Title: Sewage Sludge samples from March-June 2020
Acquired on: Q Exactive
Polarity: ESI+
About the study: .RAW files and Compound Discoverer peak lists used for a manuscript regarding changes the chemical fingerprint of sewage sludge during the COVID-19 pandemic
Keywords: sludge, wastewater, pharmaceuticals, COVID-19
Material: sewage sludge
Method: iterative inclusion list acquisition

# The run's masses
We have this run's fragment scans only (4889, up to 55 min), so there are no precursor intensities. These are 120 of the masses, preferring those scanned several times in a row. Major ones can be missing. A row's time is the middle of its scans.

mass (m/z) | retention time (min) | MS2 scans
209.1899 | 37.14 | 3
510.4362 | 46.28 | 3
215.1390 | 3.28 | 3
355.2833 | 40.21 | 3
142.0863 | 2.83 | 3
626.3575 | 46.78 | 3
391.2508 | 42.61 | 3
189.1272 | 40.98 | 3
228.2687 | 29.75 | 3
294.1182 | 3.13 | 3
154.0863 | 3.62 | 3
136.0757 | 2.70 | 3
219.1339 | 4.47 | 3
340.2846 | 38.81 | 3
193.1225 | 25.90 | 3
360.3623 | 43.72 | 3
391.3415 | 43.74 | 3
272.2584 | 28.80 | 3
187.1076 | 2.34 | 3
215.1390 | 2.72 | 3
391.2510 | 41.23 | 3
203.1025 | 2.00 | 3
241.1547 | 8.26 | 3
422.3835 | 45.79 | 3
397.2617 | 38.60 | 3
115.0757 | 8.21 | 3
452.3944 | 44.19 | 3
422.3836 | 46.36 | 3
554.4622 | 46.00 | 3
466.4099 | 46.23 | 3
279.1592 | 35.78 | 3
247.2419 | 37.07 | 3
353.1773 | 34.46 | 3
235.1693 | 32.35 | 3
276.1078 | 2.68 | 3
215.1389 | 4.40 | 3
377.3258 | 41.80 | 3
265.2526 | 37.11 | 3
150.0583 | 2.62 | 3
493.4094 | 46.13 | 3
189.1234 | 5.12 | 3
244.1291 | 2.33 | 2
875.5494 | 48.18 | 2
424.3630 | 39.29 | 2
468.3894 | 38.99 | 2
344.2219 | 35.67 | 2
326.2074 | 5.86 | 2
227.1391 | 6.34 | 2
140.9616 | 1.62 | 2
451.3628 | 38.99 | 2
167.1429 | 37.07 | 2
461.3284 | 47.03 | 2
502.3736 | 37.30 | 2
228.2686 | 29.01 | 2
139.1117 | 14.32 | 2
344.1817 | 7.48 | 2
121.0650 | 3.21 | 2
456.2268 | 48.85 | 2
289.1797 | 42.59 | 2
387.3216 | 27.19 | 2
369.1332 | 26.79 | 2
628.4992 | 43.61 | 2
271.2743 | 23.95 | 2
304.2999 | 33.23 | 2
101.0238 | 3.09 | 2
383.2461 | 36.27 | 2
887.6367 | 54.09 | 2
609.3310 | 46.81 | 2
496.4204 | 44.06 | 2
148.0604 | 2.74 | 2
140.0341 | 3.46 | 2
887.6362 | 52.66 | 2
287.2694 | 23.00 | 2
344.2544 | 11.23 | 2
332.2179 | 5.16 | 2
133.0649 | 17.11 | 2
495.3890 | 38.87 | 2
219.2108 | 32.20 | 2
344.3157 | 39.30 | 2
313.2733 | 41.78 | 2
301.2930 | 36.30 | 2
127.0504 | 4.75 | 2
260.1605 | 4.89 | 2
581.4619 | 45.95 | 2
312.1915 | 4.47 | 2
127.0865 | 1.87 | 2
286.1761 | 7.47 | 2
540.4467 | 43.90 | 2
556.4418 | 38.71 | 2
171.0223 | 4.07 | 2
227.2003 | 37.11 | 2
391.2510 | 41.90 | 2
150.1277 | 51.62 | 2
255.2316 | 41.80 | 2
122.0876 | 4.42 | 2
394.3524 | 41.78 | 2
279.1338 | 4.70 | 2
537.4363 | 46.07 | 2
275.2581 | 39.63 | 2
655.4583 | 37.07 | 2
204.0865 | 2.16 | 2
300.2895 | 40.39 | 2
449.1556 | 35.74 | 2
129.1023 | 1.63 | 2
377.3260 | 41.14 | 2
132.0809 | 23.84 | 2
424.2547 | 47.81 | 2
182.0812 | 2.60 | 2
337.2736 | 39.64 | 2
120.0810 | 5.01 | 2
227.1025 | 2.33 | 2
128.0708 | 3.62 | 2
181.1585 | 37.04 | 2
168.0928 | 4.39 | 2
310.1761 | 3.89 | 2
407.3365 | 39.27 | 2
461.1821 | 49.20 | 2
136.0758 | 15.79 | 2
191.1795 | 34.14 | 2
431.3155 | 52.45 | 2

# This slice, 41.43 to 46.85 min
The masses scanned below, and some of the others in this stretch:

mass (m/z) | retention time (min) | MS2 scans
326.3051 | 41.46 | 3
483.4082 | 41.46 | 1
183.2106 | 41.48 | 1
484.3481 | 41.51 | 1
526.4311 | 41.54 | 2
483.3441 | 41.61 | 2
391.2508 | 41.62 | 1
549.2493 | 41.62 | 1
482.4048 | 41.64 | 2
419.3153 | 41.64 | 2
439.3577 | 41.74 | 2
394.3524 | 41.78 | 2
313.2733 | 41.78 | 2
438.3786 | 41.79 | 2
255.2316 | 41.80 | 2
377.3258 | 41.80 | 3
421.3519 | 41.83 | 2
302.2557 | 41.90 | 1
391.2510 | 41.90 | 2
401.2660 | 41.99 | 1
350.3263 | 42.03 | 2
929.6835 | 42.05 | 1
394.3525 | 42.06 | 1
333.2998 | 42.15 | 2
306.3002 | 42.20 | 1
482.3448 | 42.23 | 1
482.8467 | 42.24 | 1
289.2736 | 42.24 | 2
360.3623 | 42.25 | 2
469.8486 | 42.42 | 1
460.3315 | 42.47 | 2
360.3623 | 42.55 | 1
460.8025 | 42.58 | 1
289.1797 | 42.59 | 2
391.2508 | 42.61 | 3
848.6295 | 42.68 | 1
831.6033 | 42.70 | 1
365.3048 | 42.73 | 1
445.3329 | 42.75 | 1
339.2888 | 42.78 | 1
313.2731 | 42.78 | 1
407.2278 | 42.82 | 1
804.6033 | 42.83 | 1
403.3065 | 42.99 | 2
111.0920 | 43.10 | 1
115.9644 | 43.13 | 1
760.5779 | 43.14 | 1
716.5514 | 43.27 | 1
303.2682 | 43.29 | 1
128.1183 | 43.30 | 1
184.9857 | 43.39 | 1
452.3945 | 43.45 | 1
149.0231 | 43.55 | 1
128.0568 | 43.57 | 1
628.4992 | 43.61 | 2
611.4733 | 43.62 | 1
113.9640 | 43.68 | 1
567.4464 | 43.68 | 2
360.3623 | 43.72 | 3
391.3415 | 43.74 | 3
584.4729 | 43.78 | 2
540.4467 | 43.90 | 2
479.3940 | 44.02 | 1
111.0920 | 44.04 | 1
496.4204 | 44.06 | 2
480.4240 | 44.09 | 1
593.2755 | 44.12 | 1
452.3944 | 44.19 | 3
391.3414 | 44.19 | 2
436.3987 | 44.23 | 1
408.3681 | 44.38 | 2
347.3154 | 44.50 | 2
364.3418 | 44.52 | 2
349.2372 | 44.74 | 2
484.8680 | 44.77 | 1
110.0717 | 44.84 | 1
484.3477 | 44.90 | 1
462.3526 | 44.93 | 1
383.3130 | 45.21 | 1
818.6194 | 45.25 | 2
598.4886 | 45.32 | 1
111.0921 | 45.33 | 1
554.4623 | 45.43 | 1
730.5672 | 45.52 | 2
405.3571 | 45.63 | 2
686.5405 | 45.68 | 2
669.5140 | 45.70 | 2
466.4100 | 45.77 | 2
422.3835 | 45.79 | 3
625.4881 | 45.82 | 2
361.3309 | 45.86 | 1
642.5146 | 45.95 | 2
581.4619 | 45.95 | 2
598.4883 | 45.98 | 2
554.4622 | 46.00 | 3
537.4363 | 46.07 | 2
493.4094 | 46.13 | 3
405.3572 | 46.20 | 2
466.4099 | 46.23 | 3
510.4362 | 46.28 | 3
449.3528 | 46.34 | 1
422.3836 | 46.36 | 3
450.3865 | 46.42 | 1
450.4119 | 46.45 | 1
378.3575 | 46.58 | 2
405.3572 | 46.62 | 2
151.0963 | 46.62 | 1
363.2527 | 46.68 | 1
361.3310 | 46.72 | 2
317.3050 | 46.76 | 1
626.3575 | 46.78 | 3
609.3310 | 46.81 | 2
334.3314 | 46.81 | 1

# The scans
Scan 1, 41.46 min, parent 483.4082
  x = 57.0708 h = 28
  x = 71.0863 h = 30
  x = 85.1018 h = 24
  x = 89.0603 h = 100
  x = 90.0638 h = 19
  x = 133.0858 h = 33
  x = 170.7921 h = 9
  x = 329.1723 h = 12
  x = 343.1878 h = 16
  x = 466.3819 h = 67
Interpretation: Low-mass fragments fit 89.0603 C4H9O2+, 85.1018 C6H13+. Formula: undetermined. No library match.

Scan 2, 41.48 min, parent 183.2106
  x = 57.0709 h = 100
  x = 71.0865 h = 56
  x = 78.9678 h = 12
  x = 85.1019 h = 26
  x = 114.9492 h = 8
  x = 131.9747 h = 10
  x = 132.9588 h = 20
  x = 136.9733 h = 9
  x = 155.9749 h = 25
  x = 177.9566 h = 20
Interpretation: Composition C13H27+; not identified further.
Peak formulas, by exact mass: m/z 57.0709 C4H9+ loss of C9H18; m/z 71.0865 C5H11+ loss of C8H16; m/z 85.1019 C6H13+ loss of C7H14

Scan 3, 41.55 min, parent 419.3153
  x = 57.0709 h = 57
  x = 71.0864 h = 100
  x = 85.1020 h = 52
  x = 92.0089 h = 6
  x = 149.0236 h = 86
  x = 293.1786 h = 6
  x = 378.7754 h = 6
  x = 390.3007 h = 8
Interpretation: Putatively Diisononyl phthalate (C26H42O4, [M+H]+): CC(C)CCCCCCOC(=O)c1ccccc1C(=O)OCCCCCCC(C)C A positional isomer or stereoisomer could give the same spectrum. (Benzene and substituted derivatives).
Peak formulas, by exact mass: m/z 57.0709 C4H9+; m/z 71.0864 C5H11+; m/z 85.1020 C6H13+; m/z 149.0236 C8H5O3+

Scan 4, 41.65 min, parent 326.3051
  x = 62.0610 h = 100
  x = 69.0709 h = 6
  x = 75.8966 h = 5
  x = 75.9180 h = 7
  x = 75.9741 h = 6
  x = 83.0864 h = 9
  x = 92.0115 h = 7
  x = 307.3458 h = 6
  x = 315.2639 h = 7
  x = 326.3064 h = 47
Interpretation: NAE 18:1, C20H39NO2, [M+H]+; N-acylethanolamine by its class-specific fragments.
Peak formulas, by exact mass: m/z 62.0610 C2H8NO+; m/z 69.0709 C5H9+; m/z 83.0864 C6H11+; m/z 326.3064 C20H40NO2+ precursor

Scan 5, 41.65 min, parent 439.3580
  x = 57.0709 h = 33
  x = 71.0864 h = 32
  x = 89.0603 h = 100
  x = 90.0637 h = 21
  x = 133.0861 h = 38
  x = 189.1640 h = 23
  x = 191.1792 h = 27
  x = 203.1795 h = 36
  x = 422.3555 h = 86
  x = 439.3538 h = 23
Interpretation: Composition C30H47O2+; not identified further. Likely class: Prenol lipids.
Peak formulas, by exact mass: m/z 57.0709 C4H9+; m/z 71.0864 C5H11+; m/z 189.1640 C14H21+; m/z 191.1792 C14H23+; m/z 203.1795 C15H23+; m/z 422.3555 C30H46O+•; m/z 439.3538 C30H47O2+ precursor

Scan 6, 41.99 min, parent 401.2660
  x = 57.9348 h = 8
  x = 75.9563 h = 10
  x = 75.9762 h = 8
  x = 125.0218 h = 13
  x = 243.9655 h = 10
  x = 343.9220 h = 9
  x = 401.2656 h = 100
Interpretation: Ion formula probably C23H38NaO4+.

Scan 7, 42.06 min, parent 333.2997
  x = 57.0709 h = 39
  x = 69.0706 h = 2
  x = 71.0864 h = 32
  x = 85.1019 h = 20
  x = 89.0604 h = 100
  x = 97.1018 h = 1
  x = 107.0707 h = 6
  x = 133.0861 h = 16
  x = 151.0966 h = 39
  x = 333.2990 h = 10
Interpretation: [M+H]+ of C19H40O4; a weak lead is 2-[2-(2-tridecoxyethoxy)ethoxy]ethanol, CCCCCCCCCCCCCOCCOCCOCCO or something close to it. Likely class: Organooxygen compounds.
Peak formulas, by exact mass: m/z 57.0709 C4H9+; m/z 71.0864 C5H11+; m/z 85.1019 C6H13+; m/z 107.0707 C4H11O3+; m/z 151.0966 C6H15O4+ loss of C13H26; m/z 333.2990 C19H41O4+ precursor

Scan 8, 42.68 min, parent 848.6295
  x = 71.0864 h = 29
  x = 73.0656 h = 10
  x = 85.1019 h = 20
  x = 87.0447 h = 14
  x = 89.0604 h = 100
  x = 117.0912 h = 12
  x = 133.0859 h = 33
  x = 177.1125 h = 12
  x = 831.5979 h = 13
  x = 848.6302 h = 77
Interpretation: Likely formula C42H86O15 ([M+NH4]+, ion C42H90NO15+). Likely class: Organooxygen compounds.
Peak formulas, by exact mass: m/z 71.0864 C5H11+; m/z 73.0656 C4H9O+; m/z 85.1019 C6H13+; m/z 87.0447 C4H7O2+; m/z 89.0604 C4H9O2+; m/z 117.0912 C6H13O2+; m/z 133.0859 C6H13O3+; m/z 177.1125 C8H17O4+; m/z 848.6302 C42H90NO15+ precursor

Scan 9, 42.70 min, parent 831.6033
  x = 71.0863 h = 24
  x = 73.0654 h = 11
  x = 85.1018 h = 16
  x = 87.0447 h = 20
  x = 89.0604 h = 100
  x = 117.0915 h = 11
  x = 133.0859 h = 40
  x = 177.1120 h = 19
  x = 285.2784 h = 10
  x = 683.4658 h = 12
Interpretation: Comes out with scan 8, and the two masses fit one molecule, C42H86O15, as [M+NH4]+ there and [M+H]+ here. That would make the ion C42H87O15+.
Peak formulas, by exact mass: m/z 71.0863 C5H11+; m/z 73.0654 C4H9O+; m/z 85.1018 C6H13+; m/z 87.0447 C4H7O2+; m/z 89.0604 C4H9O2+; m/z 117.0915 C6H13O2+; m/z 133.0859 C6H13O3+; m/z 177.1120 C8H17O4+
Ranked candidates for C42H86O15 [M+H]+: CCCCCCCCCCCCCCOCCOCCOCCOCCOCCOCCOCCOCCOCCOCCOCCOCCOCCOCCO 0.50; something else 0.50

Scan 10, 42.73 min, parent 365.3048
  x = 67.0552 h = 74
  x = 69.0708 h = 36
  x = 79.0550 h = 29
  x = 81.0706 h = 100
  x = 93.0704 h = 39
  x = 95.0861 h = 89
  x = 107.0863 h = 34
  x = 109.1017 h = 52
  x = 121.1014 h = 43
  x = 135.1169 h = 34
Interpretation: Composition C23H41O3+; not identified further.
Peak formulas, by exact mass: m/z 67.0552 C5H7+; m/z 69.0708 C5H9+; m/z 79.0550 C6H7+; m/z 81.0706 C6H9+; m/z 93.0704 C7H9+; m/z 95.0861 C7H11+; m/z 107.0863 C8H11+; m/z 109.1017 C8H13+; m/z 121.1014 C9H13+; m/z 135.1169 C10H15+

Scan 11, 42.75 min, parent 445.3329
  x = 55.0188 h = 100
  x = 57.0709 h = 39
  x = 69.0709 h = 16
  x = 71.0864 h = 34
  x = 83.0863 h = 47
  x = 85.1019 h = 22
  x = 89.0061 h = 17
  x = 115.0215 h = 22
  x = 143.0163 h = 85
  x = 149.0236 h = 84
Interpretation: Low-mass fragments fit 149.0236 C8H5O3+, 85.1019 C6H13+, 83.0863 C6H11+. Formula: undetermined. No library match.

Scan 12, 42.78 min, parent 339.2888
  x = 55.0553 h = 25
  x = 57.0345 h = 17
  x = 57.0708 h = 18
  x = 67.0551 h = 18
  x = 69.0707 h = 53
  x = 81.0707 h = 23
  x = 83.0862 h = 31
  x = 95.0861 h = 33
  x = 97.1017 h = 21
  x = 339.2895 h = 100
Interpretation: Likely formula C21H40O4 ([M+H-H2O]+, ion C21H39O3+). Likely class: Glycerolipids.
Peak formulas, by exact mass: m/z 55.0553 C4H7+; m/z 57.0345 C3H5O+; m/z 57.0708 C4H9+; m/z 67.0551 C5H7+; m/z 69.0707 C5H9+; m/z 81.0707 C6H9+; m/z 83.0862 C6H11+; m/z 95.0861 C7H11+; m/z 97.1017 C7H13+; m/z 339.2895 C21H39O3+ precursor

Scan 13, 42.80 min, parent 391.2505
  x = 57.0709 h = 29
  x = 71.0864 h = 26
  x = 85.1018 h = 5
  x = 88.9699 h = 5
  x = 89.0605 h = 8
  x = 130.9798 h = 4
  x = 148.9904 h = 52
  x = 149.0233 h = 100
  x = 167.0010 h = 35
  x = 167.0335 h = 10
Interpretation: Low-mass fragments fit 89.0605 C4H9O2+, 85.1018 C6H13+. Formula: undetermined. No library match.

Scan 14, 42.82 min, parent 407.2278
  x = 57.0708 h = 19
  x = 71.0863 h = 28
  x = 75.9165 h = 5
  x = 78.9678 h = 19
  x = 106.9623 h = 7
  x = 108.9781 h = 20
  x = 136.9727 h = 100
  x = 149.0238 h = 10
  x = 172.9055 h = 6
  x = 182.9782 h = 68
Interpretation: Likely formula C20H38O4S2 ([M+H]+, ion C20H39O4S2+).
Peak formulas, by exact mass: m/z 57.0708 C4H9+; m/z 71.0863 C5H11+; m/z 78.9678 CH3S2+; m/z 106.9623 C2H3OS2+; m/z 108.9781 C2H5OS2+; m/z 136.9727 C3H5O2S2+; m/z 182.9782 C4H7O4S2+
Ranked candidates for C20H38O4S2 [M+H]+: CCCCC(CC)COC(=O)CSSCC(=O)OCC(CC)CCCC 0.40; CC(C)CCCCCOC(=O)CSSCC(=O)OCCCCCC(C)C 0.06; octyl 2-[(2-octoxy-2-oxoethyl)disulfanyl]acetate, CCCCCCCCOC(=O)CSSCC(=O)OCCCCCCCC 0.04; something else 0.50

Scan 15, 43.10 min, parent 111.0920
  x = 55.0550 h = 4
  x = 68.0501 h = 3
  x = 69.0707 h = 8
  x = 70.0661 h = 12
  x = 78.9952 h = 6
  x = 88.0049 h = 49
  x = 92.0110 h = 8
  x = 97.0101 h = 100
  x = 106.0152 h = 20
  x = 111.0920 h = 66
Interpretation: Ion formula probably C6H11N2+. This spectrum alone may not be enough to confirm it. Much of the strong signal is not assigned to this ion.

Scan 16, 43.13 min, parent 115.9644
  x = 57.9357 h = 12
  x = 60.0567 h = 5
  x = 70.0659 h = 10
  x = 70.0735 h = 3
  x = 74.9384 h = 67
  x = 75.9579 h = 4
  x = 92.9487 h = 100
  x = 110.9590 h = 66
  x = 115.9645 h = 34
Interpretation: Likely inorganic or metal-containing ion.

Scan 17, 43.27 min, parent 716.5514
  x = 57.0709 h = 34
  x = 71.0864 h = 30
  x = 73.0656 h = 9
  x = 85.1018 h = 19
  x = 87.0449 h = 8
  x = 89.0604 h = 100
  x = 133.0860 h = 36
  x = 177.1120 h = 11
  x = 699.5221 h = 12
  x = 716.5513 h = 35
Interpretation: [M+NH4]+ of C36H74O12; a weak lead is CCCCCCCCCCCCCCOCCOCCOCCOCCOCCOCCOCCOCCOCCOCCOCCO or something close to it. Likely class: Organooxygen compounds.
Peak formulas, by exact mass: m/z 57.0709 C4H9+; m/z 71.0864 C5H11+; m/z 73.0656 C4H9O+; m/z 85.1018 C6H13+; m/z 87.0449 C4H7O2+; m/z 89.0604 C4H9O2+; m/z 133.0860 C6H13O3+; m/z 177.1120 C8H17O4+; m/z 716.5513 C36H78NO12+ precursor

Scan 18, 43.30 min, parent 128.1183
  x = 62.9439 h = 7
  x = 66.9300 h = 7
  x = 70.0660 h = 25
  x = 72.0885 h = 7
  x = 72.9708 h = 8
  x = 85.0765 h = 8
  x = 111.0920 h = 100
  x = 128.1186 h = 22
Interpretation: Composition C6H14N3+; not identified further.
Peak formulas, by exact mass: m/z 70.0660 C4H8N+ loss of C2H6N2; m/z 85.0765 C4H9N2+ loss of C2H5N; m/z 111.0920 C6H11N2+ loss of NH3; m/z 128.1186 C6H14N3+ precursor
Ranked candidates for C6H13N3 [M+H]+: (2-methyl-1,4,5,6-tetrahydropyrimidin-6-yl)methanamine, CC1=NCCC(CN)N1 0.06; 3-(3-aminopropylamino)propanenitrile, N#CCCNCCCN 0.06; something else 0.88

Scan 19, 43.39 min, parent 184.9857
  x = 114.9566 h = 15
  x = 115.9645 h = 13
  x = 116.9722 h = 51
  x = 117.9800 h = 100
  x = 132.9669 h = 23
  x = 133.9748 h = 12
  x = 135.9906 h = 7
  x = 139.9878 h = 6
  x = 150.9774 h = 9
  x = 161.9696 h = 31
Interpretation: Likely inorganic or metal-containing ion.

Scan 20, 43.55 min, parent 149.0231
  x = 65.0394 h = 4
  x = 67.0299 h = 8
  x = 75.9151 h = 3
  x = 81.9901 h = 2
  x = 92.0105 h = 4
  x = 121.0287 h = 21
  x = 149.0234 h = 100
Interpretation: Ion formula probably C8H5O3+. May be an in-source fragment.
Peak formulas, by exact mass: m/z 65.0394 C5H5+ loss of C3O3; m/z 121.0287 C7H5O2+ loss of CO; m/z 149.0234 C8H5O3+ precursor

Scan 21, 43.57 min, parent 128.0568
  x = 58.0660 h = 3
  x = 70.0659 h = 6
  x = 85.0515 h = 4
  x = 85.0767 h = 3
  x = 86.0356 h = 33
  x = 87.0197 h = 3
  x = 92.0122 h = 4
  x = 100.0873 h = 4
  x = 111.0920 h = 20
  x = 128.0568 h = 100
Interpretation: [M+H]+ of C3H5N5O; a weak lead is Ammeline, Nc1nc(N)nc(O)n1 or something close to it.
Ranked candidates for C3H5N5O [M+H]+: Ammeline, Nc1nc(N)nc(O)n1 0.39; something else 0.61

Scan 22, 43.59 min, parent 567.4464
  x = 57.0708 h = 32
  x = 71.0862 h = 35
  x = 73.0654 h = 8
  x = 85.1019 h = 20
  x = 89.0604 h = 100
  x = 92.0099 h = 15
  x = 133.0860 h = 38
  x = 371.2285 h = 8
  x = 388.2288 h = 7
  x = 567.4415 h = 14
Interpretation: Likely formula C30H62O9 ([M+H]+, ion C30H63O9+). Likely class: Organooxygen compounds.
Peak formulas, by exact mass: m/z 57.0708 C4H9+; m/z 71.0862 C5H11+; m/z 73.0654 C4H9O+; m/z 85.1019 C6H13+; m/z 89.0604 C4H9O2+; m/z 133.0860 C6H13O3+; m/z 371.2285 C16H35O9+ loss of C14H28
Ranked candidates for C30H62O9 [M+H]+: CCCCCCCCCCCCCCOCCOCCOCCOCCOCCOCCOCCOCCO 0.51; something else 0.49

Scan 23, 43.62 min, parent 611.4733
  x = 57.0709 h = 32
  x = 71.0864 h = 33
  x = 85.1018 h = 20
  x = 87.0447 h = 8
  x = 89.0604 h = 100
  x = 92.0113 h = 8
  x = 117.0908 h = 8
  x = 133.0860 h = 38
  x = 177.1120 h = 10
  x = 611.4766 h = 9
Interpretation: [M+H]+ of C32H66O10; a weak lead is CCCCCCCCCCCCCCOCCOCCOCCOCCOCCOCCOCCOCCOCCO or something close to it. Likely class: Organooxygen compounds.
Peak formulas, by exact mass: m/z 57.0709 C4H9+; m/z 71.0864 C5H11+; m/z 85.1018 C6H13+; m/z 87.0447 C4H7O2+; m/z 89.0604 C4H9O2+; m/z 117.0908 C6H13O2+; m/z 133.0860 C6H13O3+; m/z 177.1120 C8H17O4+; m/z 611.4766 C32H67O10+ precursor

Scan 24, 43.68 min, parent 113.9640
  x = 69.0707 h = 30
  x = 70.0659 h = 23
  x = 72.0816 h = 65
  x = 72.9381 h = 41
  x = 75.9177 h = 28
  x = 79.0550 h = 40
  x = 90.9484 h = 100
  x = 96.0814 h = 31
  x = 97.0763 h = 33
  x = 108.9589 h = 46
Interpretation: Likely iron adduct ion: FeC2H4NO+. This scan alone may not settle the call.

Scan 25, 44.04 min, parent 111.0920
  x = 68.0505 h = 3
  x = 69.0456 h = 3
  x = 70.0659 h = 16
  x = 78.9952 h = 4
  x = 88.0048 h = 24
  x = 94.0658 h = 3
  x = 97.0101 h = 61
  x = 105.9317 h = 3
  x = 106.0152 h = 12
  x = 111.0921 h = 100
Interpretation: Ion formula probably C6H11N2+. This spectrum alone may not be enough to confirm it.

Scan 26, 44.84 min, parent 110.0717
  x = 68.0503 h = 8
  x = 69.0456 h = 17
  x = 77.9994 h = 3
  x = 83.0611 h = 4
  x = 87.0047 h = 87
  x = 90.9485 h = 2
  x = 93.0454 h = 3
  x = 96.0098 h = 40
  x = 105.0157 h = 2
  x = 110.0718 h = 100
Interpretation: Likely formula C5H7N3 ([M+H]+, ion C5H8N3+). Much of the strong signal is not assigned to this ion.

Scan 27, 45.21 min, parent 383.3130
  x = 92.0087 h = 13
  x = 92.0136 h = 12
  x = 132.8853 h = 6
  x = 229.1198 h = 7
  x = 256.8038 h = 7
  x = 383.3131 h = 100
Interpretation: Composition C21H44NaO4+; not identified further. This ion alone may not settle the call.

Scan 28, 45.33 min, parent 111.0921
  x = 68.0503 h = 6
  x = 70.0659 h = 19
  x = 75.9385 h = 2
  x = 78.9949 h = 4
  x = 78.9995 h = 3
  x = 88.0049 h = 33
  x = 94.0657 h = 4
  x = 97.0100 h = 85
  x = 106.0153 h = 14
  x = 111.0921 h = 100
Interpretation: Ion formula probably C6H11N2+. This spectrum alone may not be enough to confirm it. Much of the strong signal is not assigned to this ion.

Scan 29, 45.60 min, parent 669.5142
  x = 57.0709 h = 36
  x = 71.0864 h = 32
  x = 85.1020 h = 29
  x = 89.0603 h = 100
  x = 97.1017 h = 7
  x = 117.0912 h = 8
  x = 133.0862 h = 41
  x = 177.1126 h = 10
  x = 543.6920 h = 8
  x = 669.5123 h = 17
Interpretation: Likely formula C35H72O11 ([M+H]+, ion C35H73O11+). Likely class: Organooxygen compounds.
Peak formulas, by exact mass: m/z 57.0709 C4H9+; m/z 71.0864 C5H11+; m/z 85.1020 C6H13+; m/z 89.0603 C4H9O2+; m/z 97.1017 C7H13+; m/z 117.0912 C6H13O2+; m/z 133.0862 C6H13O3+; m/z 177.1126 C8H17O4+; m/z 669.5123 C35H73O11+ precursor
Ranked candidates for C35H72O11 [M+H]+: CCCCCCCCCCCCCCCOCCOCCOCCOCCOCCOCCOCCOCCOCCOCCO 0.44; something else 0.56

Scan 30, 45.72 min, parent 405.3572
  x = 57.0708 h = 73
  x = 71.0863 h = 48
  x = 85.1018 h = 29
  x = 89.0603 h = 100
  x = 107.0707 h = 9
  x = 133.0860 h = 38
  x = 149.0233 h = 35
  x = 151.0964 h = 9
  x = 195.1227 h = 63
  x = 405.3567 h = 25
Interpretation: Likely formula C23H48O5 ([M+H]+, ion C23H49O5+). Likely class: Organooxygen compounds.
Peak formulas, by exact mass: m/z 57.0708 C4H9+; m/z 71.0863 C5H11+; m/z 85.1018 C6H13+; m/z 107.0707 C4H11O3+; m/z 151.0964 C6H15O4+; m/z 195.1227 C8H19O5+; m/z 405.3567 C23H49O5+ precursor

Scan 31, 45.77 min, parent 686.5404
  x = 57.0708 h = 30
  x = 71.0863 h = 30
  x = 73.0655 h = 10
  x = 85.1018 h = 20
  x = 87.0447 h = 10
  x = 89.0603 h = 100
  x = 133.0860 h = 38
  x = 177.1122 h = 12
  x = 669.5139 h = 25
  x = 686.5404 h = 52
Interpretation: Comes out with scan 29, and the two masses fit one molecule, C35H72O11, as [M+H]+ there and [M+NH4]+ here. [M+NH4]+ of C35H72O11; a weak lead is CCCCCCCCCCCCCCCOCCOCCOCCOCCOCCOCCOCCOCCOCCOCCO or something close to it. Likely class: Organooxygen compounds.
Peak formulas, by exact mass: m/z 57.0708 C4H9+; m/z 71.0863 C5H11+; m/z 73.0655 C4H9O+; m/z 85.1018 C6H13+; m/z 87.0447 C4H7O2+; m/z 89.0603 C4H9O2+; m/z 133.0860 C6H13O3+; m/z 177.1122 C8H17O4+; m/z 686.5404 C35H76NO11+ precursor
Ranked candidates for C35H72O11 [M+NH4]+: CCCCCCCCCCCCCCCOCCOCCOCCOCCOCCOCCOCCOCCOCCOCCO 0.40; something else 0.60

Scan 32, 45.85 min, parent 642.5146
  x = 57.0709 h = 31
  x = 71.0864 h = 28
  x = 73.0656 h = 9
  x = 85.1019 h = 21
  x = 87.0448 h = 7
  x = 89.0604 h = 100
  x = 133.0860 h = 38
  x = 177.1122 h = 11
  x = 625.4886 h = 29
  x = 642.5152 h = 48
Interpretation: Likely formula C33H68O10 ([M+NH4]+, ion C33H72NO10+). Likely class: Organooxygen compounds.
Peak formulas, by exact mass: m/z 57.0709 C4H9+; m/z 71.0864 C5H11+; m/z 73.0656 C4H9O+; m/z 85.1019 C6H13+; m/z 87.0448 C4H7O2+; m/z 89.0604 C4H9O2+; m/z 133.0860 C6H13O3+; m/z 177.1122 C8H17O4+; m/z 642.5152 C33H72NO10+ precursor

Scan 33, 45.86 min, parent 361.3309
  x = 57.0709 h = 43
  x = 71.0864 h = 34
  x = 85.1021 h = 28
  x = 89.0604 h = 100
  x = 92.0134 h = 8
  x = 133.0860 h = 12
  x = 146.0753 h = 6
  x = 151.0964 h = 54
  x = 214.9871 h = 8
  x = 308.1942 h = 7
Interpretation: Likely formula C21H44O4 ([M+H]+, ion C21H45O4+). Likely class: Organooxygen compounds.
Peak formulas, by exact mass: m/z 57.0709 C4H9+; m/z 71.0864 C5H11+; m/z 85.1021 C6H13+; m/z 151.0964 C6H15O4+
Ranked candidates for C21H44O4 [M+H]+: 2-[2-(2-pentadecoxyethoxy)ethoxy]ethanol, CCCCCCCCCCCCCCCOCCOCCOCCO 0.59; something else 0.41

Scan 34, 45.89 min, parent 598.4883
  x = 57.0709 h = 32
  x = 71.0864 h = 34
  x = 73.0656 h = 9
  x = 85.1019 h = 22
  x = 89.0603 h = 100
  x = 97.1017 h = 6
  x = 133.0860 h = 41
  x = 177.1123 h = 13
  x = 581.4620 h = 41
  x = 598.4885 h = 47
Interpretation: [M+NH4]+ of C31H64O9; a weak lead is CCCCCCCCCCCCCCCOCCOCCOCCOCCOCCOCCOCCOCCO or something close to it. Likely class: Organooxygen compounds.
Peak formulas, by exact mass: m/z 57.0709 C4H9+; m/z 71.0864 C5H11+; m/z 73.0656 C4H9O+; m/z 85.1019 C6H13+; m/z 97.1017 C7H13+; m/z 598.4885 C31H68NO9+ precursor

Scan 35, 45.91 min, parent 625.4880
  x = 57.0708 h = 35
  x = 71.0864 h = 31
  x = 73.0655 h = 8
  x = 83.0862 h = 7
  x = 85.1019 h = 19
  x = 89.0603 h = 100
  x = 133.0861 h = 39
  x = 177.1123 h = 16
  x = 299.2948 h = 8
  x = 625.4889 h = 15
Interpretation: Likely formula C33H68O10 ([M+H]+, ion C33H69O10+). Likely class: Organooxygen compounds.
Peak formulas, by exact mass: m/z 57.0708 C4H9+; m/z 71.0864 C5H11+; m/z 73.0655 C4H9O+; m/z 83.0862 C6H11+; m/z 85.1019 C6H13+; m/z 89.0603 C4H9O2+; m/z 133.0861 C6H13O3+; m/z 177.1123 C8H17O4+; m/z 299.2948 C19H39O2+; m/z 625.4889 C33H69O10+ precursor

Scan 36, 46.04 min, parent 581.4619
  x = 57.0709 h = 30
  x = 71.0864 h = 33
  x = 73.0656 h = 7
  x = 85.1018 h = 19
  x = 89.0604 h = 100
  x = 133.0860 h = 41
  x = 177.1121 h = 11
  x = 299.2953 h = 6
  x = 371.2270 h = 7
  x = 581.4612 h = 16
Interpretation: Comes out with scan 34, and together they fit one molecule, C31H64O9, as [M+NH4]+ there and [M+H]+ here. That would make the ion C31H65O9+.
Peak formulas, by exact mass: m/z 57.0709 C4H9+; m/z 71.0864 C5H11+; m/z 73.0656 C4H9O+; m/z 85.1018 C6H13+; m/z 299.2953 C19H39O2+; m/z 581.4612 C31H65O9+ precursor
Ranked candidates for C31H64O9 [M+H]+: CCCCCCCCCCCCCCCOCCOCCOCCOCCOCCOCCOCCOCCO 0.46; something else 0.54

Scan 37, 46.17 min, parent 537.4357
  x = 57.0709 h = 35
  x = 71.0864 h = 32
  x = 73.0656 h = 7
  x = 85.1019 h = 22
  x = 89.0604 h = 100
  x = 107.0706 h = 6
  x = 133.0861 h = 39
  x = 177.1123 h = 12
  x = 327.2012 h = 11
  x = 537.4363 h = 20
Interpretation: Likely formula C29H60O8 ([M+H]+, ion C29H61O8+). Likely class: Organooxygen compounds.
Peak formulas, by exact mass: m/z 57.0709 C4H9+; m/z 71.0864 C5H11+; m/z 73.0656 C4H9O+; m/z 85.1019 C6H13+; m/z 107.0706 C4H11O3+; m/z 537.4363 C29H61O8+ precursor
Ranked candidates for C29H60O8 [M+H]+: CCCCCCCCCCCCCCCOCCOCCOCCOCCOCCOCCOCCO 0.47; CC(C)CCCC(C)CCCC(C)CCOCCOCCOCCOCCOCCOCCOCCO 0.04; something else 0.49

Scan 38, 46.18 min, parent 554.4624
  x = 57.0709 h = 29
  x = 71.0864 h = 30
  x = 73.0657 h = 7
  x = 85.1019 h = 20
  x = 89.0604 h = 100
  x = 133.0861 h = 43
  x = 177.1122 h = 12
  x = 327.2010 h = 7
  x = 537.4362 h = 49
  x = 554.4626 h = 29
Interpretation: Comes out with scan 37, and together they fit one molecule, C29H60O8, as [M+H]+ there and [M+NH4]+ here. [M+NH4]+ of C29H60O8; a weak lead is CCCCCCCCCCCCCCCOCCOCCOCCOCCOCCOCCOCCO or something close to it. Likely class: Organooxygen compounds.
Peak formulas, by exact mass: m/z 57.0709 C4H9+; m/z 71.0864 C5H11+; m/z 73.0657 C4H9O+; m/z 85.1019 C6H13+; m/z 554.4626 C29H64NO8+ precursor

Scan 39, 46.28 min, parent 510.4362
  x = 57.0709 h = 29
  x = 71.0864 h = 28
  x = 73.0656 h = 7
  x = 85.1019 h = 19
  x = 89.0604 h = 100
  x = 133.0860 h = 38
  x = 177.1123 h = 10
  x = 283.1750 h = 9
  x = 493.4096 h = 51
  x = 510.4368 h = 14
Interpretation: Likely formula C27H56O7 ([M+NH4]+, ion C27H60NO7+). Likely class: Organooxygen compounds.
Peak formulas, by exact mass: m/z 57.0709 C4H9+; m/z 71.0864 C5H11+; m/z 73.0656 C4H9O+; m/z 85.1019 C6H13+; m/z 510.4368 C27H60NO7+ precursor
Ranked candidates for C27H56O7 [M+NH4]+: CCCCCCCCCCCCCCCOCCOCCOCCOCCOCCOCCO 0.57; something else 0.43

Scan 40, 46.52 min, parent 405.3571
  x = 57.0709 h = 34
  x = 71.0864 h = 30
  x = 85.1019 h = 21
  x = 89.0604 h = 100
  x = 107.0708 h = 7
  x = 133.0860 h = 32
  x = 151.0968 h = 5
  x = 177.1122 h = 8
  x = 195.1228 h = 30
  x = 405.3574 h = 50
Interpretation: Likely formula C23H48O5 ([M+H]+, ion C23H49O5+). Likely class: Organooxygen compounds.
Peak formulas, by exact mass: m/z 57.0709 C4H9+; m/z 71.0864 C5H11+; m/z 85.1019 C6H13+; m/z 107.0708 C4H11O3+; m/z 151.0968 C6H15O4+; m/z 195.1228 C8H19O5+; m/z 405.3574 C23H49O5+ precursor

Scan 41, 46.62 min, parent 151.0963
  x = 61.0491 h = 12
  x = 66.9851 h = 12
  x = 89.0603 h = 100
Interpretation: Likely formula C6H14O4 ([M+H]+, ion C6H15O4+).
Peak formulas, by exact mass: m/z 89.0603 C4H9O2+ loss of C2H6O2
Ranked candidates for C6H14O4 [M+H]+: Triethylene glycol, OCCOCCOCCO 0.45; something else 0.55

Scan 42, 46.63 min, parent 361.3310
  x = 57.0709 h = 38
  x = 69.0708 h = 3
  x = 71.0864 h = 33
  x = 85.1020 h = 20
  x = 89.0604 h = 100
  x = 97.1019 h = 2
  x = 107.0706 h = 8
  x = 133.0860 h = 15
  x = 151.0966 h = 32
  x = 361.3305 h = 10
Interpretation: Likely formula C21H44O4 ([M+H]+, ion C21H45O4+). Likely class: Organooxygen compounds.
Peak formulas, by exact mass: m/z 57.0709 C4H9+; m/z 71.0864 C5H11+; m/z 85.1020 C6H13+; m/z 107.0706 C4H11O3+; m/z 151.0966 C6H15O4+; m/z 361.3305 C21H45O4+ precursor
Ranked candidates for C21H44O4 [M+H]+: 2-[2-(2-pentadecoxyethoxy)ethoxy]ethanol, CCCCCCCCCCCCCCCOCCOCCOCCO 0.60; something else 0.40

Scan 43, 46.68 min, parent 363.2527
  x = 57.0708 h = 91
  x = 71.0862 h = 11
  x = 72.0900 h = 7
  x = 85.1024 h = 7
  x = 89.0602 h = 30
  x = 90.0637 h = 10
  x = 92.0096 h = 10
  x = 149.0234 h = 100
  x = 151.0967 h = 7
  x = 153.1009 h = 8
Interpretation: Likely formula C22H34O4 ([M+H]+, ion C22H35O4+). Likely class: Benzene and substituted derivatives.
Peak formulas, by exact mass: m/z 57.0708 C4H9+; m/z 71.0862 C5H11+; m/z 85.1024 C6H13+; m/z 149.0234 C8H5O3+; m/z 151.0967 C6H15O4+
Ranked candidates for C22H34O4 [M+H]+: Diisoheptyl phthalate, CC(C)CCCCOC(=O)c1ccccc1C(=O)OCCCCC(C)C 0.25; Diheptyl phthalate, CCCCCCCOC(=O)c1ccccc1C(=O)OCCCCCCC 0.10; bis(2-ethylpentyl) benzene-1,2-dicarboxylate, CCCC(CC)COC(=O)c1ccccc1C(=O)OCC(CC)CCC 0.03; bis(2,4-dimethylpentan-3-yl) benzene-1,2-dicarboxylate, CC(C)C(OC(=O)c1ccccc1C(=O)OC(C(C)C)C(C)C)C(C)C 0.03; bis(3-ethylpentan-3-yl) benzene-1,2-dicarboxylate, CCC(CC)(CC)OC(=O)c1ccccc1C(=O)OC(CC)(CC)CC 0.03; something else 0.56

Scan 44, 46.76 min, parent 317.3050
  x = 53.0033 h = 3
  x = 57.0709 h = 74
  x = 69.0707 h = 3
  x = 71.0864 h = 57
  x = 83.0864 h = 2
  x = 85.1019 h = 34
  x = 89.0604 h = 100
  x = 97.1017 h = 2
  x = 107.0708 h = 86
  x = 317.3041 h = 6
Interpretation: Likely formula C19H40O3 ([M+H]+, ion C19H41O3+).
Peak formulas, by exact mass: m/z 57.0709 C4H9+; m/z 71.0864 C5H11+; m/z 85.1019 C6H13+; m/z 107.0708 C4H11O3+; m/z 317.3041 C19H41O3+ precursor
Ranked candidates for C19H40O3 [M+H]+: 2-(2-pentadecoxyethoxy)ethanol, CCCCCCCCCCCCCCCOCCOCCO 0.25; CC(C)CCCCCCCCCCCCOCCOCCO (in silico) 0.04; 2-[2-(3,7,11-trimethyldodecoxy)ethoxy]ethanol, CC(C)CCCC(C)CCCC(C)CCOCCOCCO 0.03; something else 0.68

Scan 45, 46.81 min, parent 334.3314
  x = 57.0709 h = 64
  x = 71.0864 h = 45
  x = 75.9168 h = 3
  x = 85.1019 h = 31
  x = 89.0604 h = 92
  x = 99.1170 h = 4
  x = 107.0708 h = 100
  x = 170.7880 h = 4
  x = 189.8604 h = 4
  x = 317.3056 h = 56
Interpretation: Appears at about the same time as scan 44, and the two masses fit one molecule, C19H40O3, as [M+H]+ there and [M+NH4]+ here. So this ion is probably C19H44NO3+.
Peak formulas, by exact mass: m/z 57.0709 C4H9+; m/z 71.0864 C5H11+; m/z 85.1019 C6H13+; m/z 107.0708 C4H11O3+; m/z 317.3056 C19H41O3+ loss of NH3
Ranked candidates for C19H40O3 [M+NH4]+: 2-(2-pentadecoxyethoxy)ethanol, CCCCCCCCCCCCCCCOCCOCCO 0.21; CC(C)CCCCCCCCCCCCOCCOCCO (in silico) 0.06; 2-[2-(3,7,11-trimethyldodecoxy)ethoxy]ethanol, CC(C)CCCC(C)CCCC(C)CCOCCOCCO 0.04; something else 0.69

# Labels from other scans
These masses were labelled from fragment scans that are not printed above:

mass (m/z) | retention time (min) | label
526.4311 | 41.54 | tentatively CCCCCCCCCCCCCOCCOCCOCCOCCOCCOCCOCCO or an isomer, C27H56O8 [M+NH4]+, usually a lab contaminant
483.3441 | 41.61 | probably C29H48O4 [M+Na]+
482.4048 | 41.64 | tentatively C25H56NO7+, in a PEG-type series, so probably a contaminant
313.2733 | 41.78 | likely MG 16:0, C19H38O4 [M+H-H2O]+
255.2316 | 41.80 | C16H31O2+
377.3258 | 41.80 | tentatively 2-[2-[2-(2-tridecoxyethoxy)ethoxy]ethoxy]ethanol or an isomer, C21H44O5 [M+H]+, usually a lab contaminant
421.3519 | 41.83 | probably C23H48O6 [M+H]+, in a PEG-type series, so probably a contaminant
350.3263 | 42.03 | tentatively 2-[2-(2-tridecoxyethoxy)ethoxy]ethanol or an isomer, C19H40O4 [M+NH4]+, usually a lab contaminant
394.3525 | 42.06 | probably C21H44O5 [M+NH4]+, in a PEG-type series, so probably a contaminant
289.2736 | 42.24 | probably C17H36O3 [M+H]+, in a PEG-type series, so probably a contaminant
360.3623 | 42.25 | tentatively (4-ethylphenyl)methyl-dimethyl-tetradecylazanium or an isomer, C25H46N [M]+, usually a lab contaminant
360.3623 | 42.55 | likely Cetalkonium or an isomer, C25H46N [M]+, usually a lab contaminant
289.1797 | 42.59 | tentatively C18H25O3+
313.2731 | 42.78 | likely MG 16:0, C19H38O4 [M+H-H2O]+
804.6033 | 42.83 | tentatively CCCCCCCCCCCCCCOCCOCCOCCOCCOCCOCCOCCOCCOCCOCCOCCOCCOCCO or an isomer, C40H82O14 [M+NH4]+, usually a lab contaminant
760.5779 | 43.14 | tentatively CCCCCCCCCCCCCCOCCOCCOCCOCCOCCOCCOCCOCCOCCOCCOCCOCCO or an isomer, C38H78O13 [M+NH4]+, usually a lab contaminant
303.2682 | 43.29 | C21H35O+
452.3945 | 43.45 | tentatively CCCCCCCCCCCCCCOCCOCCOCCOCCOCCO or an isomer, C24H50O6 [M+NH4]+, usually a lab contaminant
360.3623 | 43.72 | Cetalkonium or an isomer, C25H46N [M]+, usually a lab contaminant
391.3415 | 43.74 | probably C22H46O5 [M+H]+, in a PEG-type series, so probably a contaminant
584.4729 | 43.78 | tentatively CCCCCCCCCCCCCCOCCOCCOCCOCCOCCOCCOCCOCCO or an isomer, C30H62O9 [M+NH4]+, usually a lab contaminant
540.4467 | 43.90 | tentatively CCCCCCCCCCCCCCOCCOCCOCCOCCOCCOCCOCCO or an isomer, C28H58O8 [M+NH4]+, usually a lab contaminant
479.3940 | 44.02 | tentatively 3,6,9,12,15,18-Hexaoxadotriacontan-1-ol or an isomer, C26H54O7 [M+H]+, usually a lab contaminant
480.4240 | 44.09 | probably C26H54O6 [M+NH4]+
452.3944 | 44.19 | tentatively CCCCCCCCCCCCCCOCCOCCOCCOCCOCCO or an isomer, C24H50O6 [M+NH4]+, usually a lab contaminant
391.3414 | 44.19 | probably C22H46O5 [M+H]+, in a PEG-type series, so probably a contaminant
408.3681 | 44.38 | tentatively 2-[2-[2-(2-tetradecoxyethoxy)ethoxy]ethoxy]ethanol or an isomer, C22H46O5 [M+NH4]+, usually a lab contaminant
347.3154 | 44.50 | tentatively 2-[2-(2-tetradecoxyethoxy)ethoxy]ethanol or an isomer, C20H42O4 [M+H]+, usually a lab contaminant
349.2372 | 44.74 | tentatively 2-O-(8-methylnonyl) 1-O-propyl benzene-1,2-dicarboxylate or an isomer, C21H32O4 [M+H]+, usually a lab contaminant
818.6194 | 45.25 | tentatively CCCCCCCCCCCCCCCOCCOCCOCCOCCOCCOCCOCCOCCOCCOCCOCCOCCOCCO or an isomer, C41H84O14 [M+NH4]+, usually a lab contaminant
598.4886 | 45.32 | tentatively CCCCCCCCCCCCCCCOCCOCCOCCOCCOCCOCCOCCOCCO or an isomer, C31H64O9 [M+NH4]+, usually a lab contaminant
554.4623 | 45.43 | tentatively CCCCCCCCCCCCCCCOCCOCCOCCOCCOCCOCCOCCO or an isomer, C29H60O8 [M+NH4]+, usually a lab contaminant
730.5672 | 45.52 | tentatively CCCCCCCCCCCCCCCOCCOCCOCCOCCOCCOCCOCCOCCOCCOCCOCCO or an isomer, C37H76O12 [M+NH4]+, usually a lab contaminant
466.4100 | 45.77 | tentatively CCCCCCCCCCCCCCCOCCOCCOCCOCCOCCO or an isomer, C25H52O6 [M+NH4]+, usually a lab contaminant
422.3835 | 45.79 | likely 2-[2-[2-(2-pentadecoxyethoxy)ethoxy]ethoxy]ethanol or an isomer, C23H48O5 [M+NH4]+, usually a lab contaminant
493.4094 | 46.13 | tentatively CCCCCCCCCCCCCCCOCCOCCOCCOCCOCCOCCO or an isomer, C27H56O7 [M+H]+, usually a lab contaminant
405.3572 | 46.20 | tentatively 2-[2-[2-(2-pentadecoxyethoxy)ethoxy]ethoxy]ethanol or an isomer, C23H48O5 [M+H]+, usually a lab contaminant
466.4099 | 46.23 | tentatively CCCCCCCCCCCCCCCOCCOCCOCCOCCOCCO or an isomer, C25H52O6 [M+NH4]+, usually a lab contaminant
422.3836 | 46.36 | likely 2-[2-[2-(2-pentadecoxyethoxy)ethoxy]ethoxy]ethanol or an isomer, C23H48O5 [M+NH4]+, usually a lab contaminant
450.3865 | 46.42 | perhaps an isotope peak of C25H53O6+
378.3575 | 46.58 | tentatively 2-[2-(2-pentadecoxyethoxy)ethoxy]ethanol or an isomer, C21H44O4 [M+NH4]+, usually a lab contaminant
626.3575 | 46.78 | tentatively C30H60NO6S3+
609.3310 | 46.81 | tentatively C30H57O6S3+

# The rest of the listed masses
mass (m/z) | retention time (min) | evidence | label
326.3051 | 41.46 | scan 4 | NAE 18:1, C20H39NO2 [M+H]+
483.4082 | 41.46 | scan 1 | unknown
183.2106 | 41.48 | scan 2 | C13H27+
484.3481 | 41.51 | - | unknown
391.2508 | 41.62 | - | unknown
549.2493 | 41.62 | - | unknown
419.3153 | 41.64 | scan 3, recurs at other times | putatively Diisononyl phthalate or an isomer, C26H42O4 [M+H]+, usually a lab contaminant (perhaps background, or a peak's tail)
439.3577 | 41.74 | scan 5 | C30H47O2+
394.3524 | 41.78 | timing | probably [M+NH4]+ of the molecule that gives 377.3258 (C21H44O5), usually a lab contaminant
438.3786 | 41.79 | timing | probably [M+NH4]+ of the molecule that gives 421.3519 (C23H48O6), in a PEG-type series, so probably a contaminant
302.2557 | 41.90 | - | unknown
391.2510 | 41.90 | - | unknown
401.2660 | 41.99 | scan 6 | tentatively C23H38NaO4+
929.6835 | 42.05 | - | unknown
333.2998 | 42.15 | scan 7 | tentatively 2-[2-(2-tridecoxyethoxy)ethoxy]ethanol or an isomer, C19H40O4 [M+H]+, usually a lab contaminant
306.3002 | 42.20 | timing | probably [M+NH4]+ of the molecule that gives 289.2736 (C17H36O3), in a PEG-type series, so probably a contaminant
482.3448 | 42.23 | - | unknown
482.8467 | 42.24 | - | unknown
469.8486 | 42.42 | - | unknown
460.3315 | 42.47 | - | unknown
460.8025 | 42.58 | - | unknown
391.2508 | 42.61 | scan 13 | unknown
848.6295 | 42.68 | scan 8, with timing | probably [M+NH4]+ of the molecule that gives 831.6033 (C42H86O15), in a PEG-type series, so probably a contaminant
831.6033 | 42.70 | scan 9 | probably C42H86O15 [M+H]+, in a PEG-type series, so probably a contaminant
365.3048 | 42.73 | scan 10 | C23H41O3+
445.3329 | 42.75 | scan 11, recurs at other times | unknown (perhaps background, or a peak's tail)
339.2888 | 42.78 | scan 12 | probably C21H40O4 [M+H-H2O]+
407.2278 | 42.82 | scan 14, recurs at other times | probably C20H38O4S2 [M+H]+ (perhaps background, or a peak's tail)
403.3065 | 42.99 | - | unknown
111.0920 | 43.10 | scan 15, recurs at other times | tentatively C6H11N2+ (the spectrum may be mixed) (perhaps background, or a peak's tail)
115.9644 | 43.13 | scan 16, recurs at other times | probably an inorganic or metal-containing ion (perhaps background, or a peak's tail)
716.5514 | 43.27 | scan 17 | tentatively CCCCCCCCCCCCCCOCCOCCOCCOCCOCCOCCOCCOCCOCCOCCOCCO or an isomer, C36H74O12 [M+NH4]+, usually a lab contaminant
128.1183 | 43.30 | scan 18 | C6H14N3+
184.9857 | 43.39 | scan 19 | probably an inorganic or metal-containing ion
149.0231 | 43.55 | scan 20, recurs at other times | tentatively C8H5O3+ (perhaps background, or a peak's tail)
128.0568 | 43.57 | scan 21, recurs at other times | tentatively Ammeline or an isomer, C3H5N5O [M+H]+ (perhaps background, or a peak's tail)
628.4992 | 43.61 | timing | probably [M+NH4]+ of the molecule that gives 611.4733 (tentatively CCCCCCCCCCCCCCOCCOCCOCCOCCOCCOCCOCCOCCOCCO or an isomer), usually a lab contaminant
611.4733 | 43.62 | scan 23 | tentatively CCCCCCCCCCCCCCOCCOCCOCCOCCOCCOCCOCCOCCOCCO or an isomer, C32H66O10 [M+H]+, usually a lab contaminant
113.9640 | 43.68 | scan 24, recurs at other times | probably an iron adduct ion (perhaps background, or a peak's tail)
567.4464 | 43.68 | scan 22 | probably C30H62O9 [M+H]+, in a PEG-type series, so probably a contaminant
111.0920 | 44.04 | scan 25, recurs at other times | tentatively C6H11N2+ (perhaps background, or a peak's tail)
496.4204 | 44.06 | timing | probably [M+NH4]+ of the molecule that gives 479.3940 (tentatively 3,6,9,12,15,18-Hexaoxadotriacontan-1-ol or an isomer), usually a lab contaminant
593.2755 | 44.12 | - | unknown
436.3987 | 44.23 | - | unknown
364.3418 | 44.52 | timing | probably [M+NH4]+ of the molecule that gives 347.3154 (tentatively 2-[2-(2-tetradecoxyethoxy)ethoxy]ethanol or an isomer), usually a lab contaminant
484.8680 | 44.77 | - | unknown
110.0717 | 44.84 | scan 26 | probably C5H7N3 [M+H]+ (the spectrum may be mixed)
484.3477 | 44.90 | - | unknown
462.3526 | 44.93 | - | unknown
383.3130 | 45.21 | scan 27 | probably C21H44NaO4+
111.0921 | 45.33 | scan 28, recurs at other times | tentatively C6H11N2+ (the spectrum may be mixed) (perhaps background, or a peak's tail)
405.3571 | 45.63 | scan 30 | probably C23H48O5 [M+H]+
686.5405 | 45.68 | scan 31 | tentatively CCCCCCCCCCCCCCCOCCOCCOCCOCCOCCOCCOCCOCCOCCOCCO or an isomer, C35H72O11 [M+NH4]+, usually a lab contaminant
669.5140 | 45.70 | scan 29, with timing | probably [M+H]+ of the molecule that gives 686.5405 (C35H72O11), usually a lab contaminant
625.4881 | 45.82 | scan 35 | probably C33H68O10 [M+H]+, in a PEG-type series, so probably a contaminant
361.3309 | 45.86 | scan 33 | probably C21H44O4 [M+H]+
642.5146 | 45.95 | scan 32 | probably C33H68O10 [M+NH4]+, in a PEG-type series, so probably a contaminant
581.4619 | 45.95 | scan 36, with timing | probably [M+H]+ of the molecule that gives 598.4883 (tentatively CCCCCCCCCCCCCCCOCCOCCOCCOCCOCCOCCOCCOCCO or an isomer), usually a lab contaminant
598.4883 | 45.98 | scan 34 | tentatively CCCCCCCCCCCCCCCOCCOCCOCCOCCOCCOCCOCCOCCO or an isomer, C31H64O9 [M+NH4]+, usually a lab contaminant
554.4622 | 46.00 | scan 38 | tentatively CCCCCCCCCCCCCCCOCCOCCOCCOCCOCCOCCOCCO or an isomer, C29H60O8 [M+NH4]+, usually a lab contaminant
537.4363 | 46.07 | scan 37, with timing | probably [M+H]+ of the molecule that gives 554.4622 (tentatively CCCCCCCCCCCCCCCOCCOCCOCCOCCOCCOCCOCCO or an isomer), usually a lab contaminant
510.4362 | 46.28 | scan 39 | probably C27H56O7 [M+NH4]+, in a PEG-type series, so probably a contaminant
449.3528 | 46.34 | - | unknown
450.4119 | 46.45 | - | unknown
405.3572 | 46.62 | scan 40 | probably C23H48O5 [M+H]+
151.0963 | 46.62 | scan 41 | probably C6H14O4 [M+H]+
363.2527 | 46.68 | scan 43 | probably C22H34O4 [M+H]+
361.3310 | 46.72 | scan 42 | probably C21H44O4 [M+H]+
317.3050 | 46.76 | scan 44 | probably C19H40O3 [M+H]+
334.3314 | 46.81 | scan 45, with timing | probably [M+NH4]+ of the molecule that gives 317.3050 (C19H40O3)

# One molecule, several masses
- At 41.80 min, 2 masses probably come from one molecule, tentatively 2-[2-[2-(2-tridecoxyethoxy)ethoxy]ethoxy]ethanol or an isomer (C21H44O5), usually a lab contaminant: 377.3258 [M+H]+ and 394.3524 [M+NH4]+.
- At 41.83 min, 2 masses probably come from one molecule, C23H48O6, in a PEG-type series, so probably a contaminant: 421.3519 [M+H]+ and 438.3786 [M+NH4]+.
- At 42.24 min, 2 masses probably come from one molecule, C17H36O3, in a PEG-type series, so probably a contaminant: 289.2736 [M+H]+ and 306.3002 [M+NH4]+.
- At 42.70 min, 2 masses probably come from one molecule, C42H86O15, in a PEG-type series, so probably a contaminant: 831.6033 [M+H]+ and 848.6295 [M+NH4]+.
- At 43.62 min, 2 masses probably come from one molecule, tentatively CCCCCCCCCCCCCCOCCOCCOCCOCCOCCOCCOCCOCCOCCO or an isomer (C32H66O10), usually a lab contaminant: 611.4733 [M+H]+ and 628.4992 [M+NH4]+.
- At 44.02 min, 2 masses probably come from one molecule, tentatively 3,6,9,12,15,18-Hexaoxadotriacontan-1-ol or an isomer (C26H54O7), usually a lab contaminant: 479.3940 [M+H]+ and 496.4204 [M+NH4]+.
- At 44.50 min, 2 masses probably come from one molecule, tentatively 2-[2-(2-tetradecoxyethoxy)ethoxy]ethanol or an isomer (C20H42O4), usually a lab contaminant: 347.3154 [M+H]+ and 364.3418 [M+NH4]+.
- At 45.68 min, 2 masses probably come from one molecule, tentatively CCCCCCCCCCCCCCCOCCOCCOCCOCCOCCOCCOCCOCCOCCOCCO or an isomer (C35H72O11), usually a lab contaminant: 686.5405 [M+NH4]+ and 669.5140 [M+H]+.
- At 45.98 min, 2 masses probably come from one molecule, tentatively CCCCCCCCCCCCCCCOCCOCCOCCOCCOCCOCCOCCOCCO or an isomer (C31H64O9), usually a lab contaminant: 598.4883 [M+NH4]+ and 581.4619 [M+H]+.
- At 46.00 min, 2 masses probably come from one molecule, tentatively CCCCCCCCCCCCCCCOCCOCCOCCOCCOCCOCCOCCO or an isomer (C29H60O8), usually a lab contaminant: 554.4622 [M+NH4]+ and 537.4363 [M+H]+.
- At 46.76 min, 2 masses probably come from one molecule, C19H40O3: 317.3050 [M+H]+ and 334.3314 [M+NH4]+.